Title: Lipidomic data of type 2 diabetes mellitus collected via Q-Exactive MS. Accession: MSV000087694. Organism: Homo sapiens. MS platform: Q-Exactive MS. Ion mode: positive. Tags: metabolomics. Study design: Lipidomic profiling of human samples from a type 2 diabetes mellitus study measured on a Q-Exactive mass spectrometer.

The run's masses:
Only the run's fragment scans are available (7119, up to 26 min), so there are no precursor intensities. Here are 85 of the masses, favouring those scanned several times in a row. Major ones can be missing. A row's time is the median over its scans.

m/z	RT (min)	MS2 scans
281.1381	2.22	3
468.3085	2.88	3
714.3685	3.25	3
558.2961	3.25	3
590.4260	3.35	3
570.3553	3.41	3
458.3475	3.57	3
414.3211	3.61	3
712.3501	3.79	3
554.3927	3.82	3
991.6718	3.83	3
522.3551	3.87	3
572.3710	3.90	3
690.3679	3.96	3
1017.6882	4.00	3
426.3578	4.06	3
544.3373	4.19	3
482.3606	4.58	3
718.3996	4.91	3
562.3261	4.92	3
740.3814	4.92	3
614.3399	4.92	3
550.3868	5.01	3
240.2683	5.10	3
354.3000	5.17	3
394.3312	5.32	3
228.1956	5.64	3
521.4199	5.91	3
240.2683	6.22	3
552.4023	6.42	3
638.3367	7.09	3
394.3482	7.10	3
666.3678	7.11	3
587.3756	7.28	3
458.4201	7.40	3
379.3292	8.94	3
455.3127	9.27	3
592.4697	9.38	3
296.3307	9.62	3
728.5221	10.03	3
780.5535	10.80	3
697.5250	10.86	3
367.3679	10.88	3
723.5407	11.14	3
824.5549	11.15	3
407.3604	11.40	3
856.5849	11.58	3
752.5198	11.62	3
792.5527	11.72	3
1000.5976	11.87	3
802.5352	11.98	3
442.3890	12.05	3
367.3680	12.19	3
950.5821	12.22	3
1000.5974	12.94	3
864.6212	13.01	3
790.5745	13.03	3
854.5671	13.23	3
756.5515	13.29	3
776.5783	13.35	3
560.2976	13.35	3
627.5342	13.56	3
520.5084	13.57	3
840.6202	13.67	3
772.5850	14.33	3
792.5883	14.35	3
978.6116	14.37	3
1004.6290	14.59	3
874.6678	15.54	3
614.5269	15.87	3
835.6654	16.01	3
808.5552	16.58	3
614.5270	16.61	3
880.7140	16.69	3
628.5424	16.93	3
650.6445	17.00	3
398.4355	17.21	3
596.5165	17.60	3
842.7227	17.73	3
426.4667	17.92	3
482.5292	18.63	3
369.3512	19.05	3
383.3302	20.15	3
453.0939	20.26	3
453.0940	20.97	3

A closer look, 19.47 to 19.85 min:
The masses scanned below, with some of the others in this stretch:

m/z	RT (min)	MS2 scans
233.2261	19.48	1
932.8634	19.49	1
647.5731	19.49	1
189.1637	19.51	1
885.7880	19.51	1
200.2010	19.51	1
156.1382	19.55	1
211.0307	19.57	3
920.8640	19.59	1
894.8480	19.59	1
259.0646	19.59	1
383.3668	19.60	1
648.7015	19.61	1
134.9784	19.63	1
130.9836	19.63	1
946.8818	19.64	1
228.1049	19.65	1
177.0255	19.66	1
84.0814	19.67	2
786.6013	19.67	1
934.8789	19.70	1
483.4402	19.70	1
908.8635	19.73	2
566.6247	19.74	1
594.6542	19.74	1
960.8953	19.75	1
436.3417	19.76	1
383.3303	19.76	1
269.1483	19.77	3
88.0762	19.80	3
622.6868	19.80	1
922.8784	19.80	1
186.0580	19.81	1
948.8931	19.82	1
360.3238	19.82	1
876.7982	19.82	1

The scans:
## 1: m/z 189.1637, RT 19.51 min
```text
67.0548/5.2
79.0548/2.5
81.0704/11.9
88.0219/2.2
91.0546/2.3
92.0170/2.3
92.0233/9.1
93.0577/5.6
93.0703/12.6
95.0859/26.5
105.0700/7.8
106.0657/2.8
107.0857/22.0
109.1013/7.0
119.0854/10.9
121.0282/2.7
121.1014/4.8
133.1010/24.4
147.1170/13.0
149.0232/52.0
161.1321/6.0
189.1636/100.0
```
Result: Ion formula C14H21+; adduct and structure open.
Assigned peaks: 67.0548 C5H7+ | 79.0548 C6H7+ | 81.0704 C6H9+ | 91.0546 C7H7+ (C7H14 lost) | 93.0703 C7H9+ (C7H12 lost) | 95.0859 C7H11+ (C7H10 lost) | 105.0700 C8H9+ (C6H12 lost) | 107.0857 C8H11+ (C6H10 lost) | 109.1013 C8H13+ (C6H8 lost) | 119.0854 C9H11+ (C5H10 lost) | 121.1014 C9H13+ (C5H8 lost) | 133.1010 C10H13+ (C4H8 lost) | 147.1170 C11H15+ (C3H6 lost) | 161.1321 C12H17+ (C2H4 lost) | 189.1636 C14H21+ (precursor)

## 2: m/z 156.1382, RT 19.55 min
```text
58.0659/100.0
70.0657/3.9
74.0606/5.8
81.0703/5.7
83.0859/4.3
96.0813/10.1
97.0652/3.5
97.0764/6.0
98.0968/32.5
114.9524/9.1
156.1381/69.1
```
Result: Tentatively Triacetonamine, CC1(C)CC(=O)CC(C)(C)N1 (C9H17NO, [M+H]+).
Structure candidates for C9H17NO [M+H]+, most likely first: Triacetonamine, CC1(C)CC(=O)CC(C)(C)N1 0.65 | none of these 0.35
Assigned peaks: 58.0659 C3H8N+ (C6H10O lost) | 74.0606 C3H8NO+ (C6H10 lost) | 81.0703 C6H9+ (C3H9NO lost) | 83.0859 C6H11+ (C3H7NO lost) | 96.0813 C6H10N+ (C3H8O lost) | 98.0968 C6H12N+ (C3H6O lost) | 156.1381 C9H18NO+ (precursor)

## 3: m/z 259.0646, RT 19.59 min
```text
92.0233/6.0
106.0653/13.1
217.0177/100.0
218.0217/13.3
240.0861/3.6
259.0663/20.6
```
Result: Losses from the precursor: C3H6 to 217.0177. Low-mass fragments fit 106.0653 C7H8N+. Tentative formulas, best first: C12H11N4OS+ 0.39.

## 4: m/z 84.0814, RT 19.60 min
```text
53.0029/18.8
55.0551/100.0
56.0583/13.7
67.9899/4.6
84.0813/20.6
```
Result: Tentative composition C5H10N+.
Assigned peaks: 55.0551 C4H7+ (CH3N lost) | 84.0813 C5H10N+ (precursor)

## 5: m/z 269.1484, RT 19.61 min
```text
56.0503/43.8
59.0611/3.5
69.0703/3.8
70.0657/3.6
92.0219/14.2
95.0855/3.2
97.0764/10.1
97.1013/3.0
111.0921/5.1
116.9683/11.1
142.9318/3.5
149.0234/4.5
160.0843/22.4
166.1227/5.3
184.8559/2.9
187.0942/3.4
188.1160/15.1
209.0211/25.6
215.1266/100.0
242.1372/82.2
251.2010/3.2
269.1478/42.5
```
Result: Losses from the precursor: HCN to 242.1372. Low-mass fragments fit 166.1227 C10H16NO+, 111.0921 C6H11N2+, 97.0764 C5H9N2+.

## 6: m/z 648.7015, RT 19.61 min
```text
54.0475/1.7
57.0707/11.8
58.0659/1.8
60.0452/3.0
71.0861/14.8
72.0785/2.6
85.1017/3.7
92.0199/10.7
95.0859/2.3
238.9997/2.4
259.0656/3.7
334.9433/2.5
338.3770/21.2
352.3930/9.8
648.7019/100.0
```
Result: Low-mass fragments fit 95.0859 C7H11+, 85.1017 C6H13+, 71.0861 C5H11+.

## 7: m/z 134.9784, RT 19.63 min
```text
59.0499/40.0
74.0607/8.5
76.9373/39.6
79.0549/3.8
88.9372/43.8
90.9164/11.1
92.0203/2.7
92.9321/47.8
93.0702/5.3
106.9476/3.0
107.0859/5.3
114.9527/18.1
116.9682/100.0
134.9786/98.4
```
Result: Likely inorganic or metal-containing ion.

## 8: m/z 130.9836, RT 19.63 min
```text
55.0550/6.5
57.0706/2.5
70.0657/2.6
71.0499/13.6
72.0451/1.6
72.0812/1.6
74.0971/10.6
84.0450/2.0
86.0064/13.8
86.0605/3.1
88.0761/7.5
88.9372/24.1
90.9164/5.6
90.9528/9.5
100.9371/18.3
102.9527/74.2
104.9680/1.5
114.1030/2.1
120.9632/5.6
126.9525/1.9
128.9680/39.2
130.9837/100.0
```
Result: Losses from the precursor: C2H4 to 102.9527, C3H6 to 88.9372.

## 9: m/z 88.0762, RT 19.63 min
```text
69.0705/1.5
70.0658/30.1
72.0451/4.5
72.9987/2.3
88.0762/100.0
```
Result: Ion formula C4H10NO+; adduct and structure open.
Structure candidates, most likely first: Diethanolamine, OCCNCCO as [M+H-H2O]+ 0.28 | 1,2-dimethylaziridin-2-ol, CN1CC1(C)O as [M+H]+ 0.05 | 2-(1-Aziridinyl)ethanol, OCCN1CC1 as [M+H]+ 0.04 | none of these 0.63
Assigned peaks: 70.0658 C4H8N+ (H2O lost) | 72.0451 C3H6NO+ (CH4 lost) | 88.0762 C4H10NO+ (precursor)

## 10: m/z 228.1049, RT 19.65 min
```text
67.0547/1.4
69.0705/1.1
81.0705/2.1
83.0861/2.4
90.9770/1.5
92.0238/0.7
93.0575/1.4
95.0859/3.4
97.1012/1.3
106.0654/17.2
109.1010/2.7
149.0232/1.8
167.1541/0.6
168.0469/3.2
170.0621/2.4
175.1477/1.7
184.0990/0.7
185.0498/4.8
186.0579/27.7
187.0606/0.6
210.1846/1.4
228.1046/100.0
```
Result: Tentative composition C11H18NO2S+. This spectrum alone may not be enough to confirm it.
Assigned peaks: 67.0547 C5H7+ | 81.0705 C6H9+ | 83.0861 C6H11+ | 95.0859 C7H11+ | 97.1012 C7H13+ | 106.0654 C7H8N+ | 109.1010 C8H13+ | 186.0579 C8H12NO2S+ (C3H6 lost) | 228.1046 C11H18NO2S+ (precursor)

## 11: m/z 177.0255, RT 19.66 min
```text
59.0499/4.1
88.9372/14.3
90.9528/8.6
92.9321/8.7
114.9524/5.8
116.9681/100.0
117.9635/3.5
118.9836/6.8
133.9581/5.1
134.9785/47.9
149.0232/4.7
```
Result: Likely inorganic or metal-containing ion.

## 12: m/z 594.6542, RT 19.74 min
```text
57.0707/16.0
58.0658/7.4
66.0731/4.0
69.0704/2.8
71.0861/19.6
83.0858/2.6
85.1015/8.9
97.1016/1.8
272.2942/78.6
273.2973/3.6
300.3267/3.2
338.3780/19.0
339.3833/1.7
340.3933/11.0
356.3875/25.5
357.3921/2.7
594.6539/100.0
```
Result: Ion formula C40H84NO+; adduct and structure open.

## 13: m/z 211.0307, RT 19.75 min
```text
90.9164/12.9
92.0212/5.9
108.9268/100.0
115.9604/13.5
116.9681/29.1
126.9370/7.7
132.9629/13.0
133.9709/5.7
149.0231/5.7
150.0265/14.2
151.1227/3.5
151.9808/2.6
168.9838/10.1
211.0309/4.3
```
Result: Likely inorganic or metal-containing ion.

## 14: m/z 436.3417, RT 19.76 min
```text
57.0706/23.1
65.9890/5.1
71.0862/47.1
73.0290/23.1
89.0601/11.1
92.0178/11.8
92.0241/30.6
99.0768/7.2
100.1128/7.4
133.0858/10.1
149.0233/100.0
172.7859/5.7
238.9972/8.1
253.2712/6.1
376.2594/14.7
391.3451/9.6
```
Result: [M+NH4]+ of C26H42O4; a weak lead is Diisononyl phthalate, CC(C)CCCCCCOC(=O)c1ccccc1C(=O)OCCCCCCC(C)C or something close to it.
Assigned peaks: 57.0706 C4H9+ | 71.0862 C5H11+ | 73.0290 C3H5O2+ | 149.0233 C8H5O3+

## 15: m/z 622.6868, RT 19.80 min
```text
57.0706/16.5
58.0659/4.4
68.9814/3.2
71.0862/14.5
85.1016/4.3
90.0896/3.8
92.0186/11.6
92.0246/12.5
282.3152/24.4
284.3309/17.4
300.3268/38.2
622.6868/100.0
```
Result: Tentative composition C42H88NO+. A better scan would help confirm this.
Assigned peaks: 57.0706 C4H9+ | 58.0659 C3H8N+ | 71.0862 C5H11+ | 85.1016 C6H13+ | 300.3268 C19H42NO+ | 622.6868 C42H88NO+ (precursor)

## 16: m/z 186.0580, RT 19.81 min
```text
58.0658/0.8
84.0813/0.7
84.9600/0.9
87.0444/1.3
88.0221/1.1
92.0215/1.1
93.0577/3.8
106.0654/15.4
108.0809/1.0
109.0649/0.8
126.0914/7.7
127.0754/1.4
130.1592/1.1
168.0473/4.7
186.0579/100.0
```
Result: Tentative composition C8H12NO2S+. This spectrum alone may not be enough to confirm it.
Assigned peaks: 58.0658 C3H8N+ | 84.0813 C5H10N+ | 87.0444 C4H7O2+ (C4H5NS lost) | 88.0221 C3H6NS+ (C5H6O2 lost) | 93.0577 C6H7N+• | 106.0654 C7H8N+ (CH4O2S lost) | 108.0809 C7H10N+ (CH2O2S lost) | 109.0649 C7H9O+ (CH3NOS lost) | 126.0914 C7H12NO+ (COS lost) | 127.0754 C7H11O2+ (CHNS lost) | 168.0473 C8H10NOS+ (H2O lost) | 186.0579 C8H12NO2S+ (precursor)

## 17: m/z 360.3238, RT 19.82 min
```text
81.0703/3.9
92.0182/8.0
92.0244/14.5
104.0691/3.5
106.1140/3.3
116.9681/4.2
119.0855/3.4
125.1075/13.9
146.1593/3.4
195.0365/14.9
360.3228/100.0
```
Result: Ion formula C22H43NNaO+; adduct and structure open. Another ion of the same compound would help confirm this.

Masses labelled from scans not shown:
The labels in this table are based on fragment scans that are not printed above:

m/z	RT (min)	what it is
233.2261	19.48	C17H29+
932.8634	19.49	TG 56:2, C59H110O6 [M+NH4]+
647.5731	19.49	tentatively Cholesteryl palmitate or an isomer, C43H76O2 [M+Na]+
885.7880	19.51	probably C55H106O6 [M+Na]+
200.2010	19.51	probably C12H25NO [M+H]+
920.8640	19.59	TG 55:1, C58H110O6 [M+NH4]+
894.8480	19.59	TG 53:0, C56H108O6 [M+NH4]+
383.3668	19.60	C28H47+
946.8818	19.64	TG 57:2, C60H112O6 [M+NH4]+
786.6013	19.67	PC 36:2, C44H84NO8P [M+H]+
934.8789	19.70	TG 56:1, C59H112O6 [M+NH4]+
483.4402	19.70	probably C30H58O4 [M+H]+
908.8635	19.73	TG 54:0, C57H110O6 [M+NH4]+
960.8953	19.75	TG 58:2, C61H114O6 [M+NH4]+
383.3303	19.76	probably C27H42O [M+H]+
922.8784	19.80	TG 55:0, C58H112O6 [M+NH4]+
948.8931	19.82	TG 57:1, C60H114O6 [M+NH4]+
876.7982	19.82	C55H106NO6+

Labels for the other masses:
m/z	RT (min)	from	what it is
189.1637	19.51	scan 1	C14H21+
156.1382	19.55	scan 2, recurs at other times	tentatively Triacetonamine, C9H17NO [M+H]+, usually a lab contaminant (perhaps background, or a peak's tail)
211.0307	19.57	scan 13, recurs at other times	probably an inorganic or metal-containing ion (perhaps background, or a peak's tail)
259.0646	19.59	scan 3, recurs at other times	unassigned (perhaps background, or a peak's tail)
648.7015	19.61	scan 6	unassigned
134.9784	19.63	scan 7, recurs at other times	probably an inorganic or metal-containing ion (perhaps background, or a peak's tail)
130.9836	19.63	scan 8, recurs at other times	unassigned (perhaps background, or a peak's tail)
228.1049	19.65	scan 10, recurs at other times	tentatively C11H18NO2S+ (perhaps background, or a peak's tail)
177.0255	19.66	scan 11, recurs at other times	probably an inorganic or metal-containing ion (perhaps background, or a peak's tail)
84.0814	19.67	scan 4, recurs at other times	tentatively C5H10N+ (perhaps background, or a peak's tail)
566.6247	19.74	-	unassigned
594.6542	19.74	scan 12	probably C40H84NO+
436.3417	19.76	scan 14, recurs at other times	tentatively Diisononyl phthalate or an isomer, C26H42O4 [M+NH4]+, usually a lab contaminant (perhaps background, or a peak's tail)
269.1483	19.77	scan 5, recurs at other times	unassigned (perhaps background, or a peak's tail)
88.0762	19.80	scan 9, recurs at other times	C4H10NO+ (perhaps background, or a peak's tail)
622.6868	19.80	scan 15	tentatively C42H88NO+
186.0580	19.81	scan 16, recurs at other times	tentatively C8H12NO2S+ (perhaps background, or a peak's tail)
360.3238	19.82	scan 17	probably C22H43NNaO+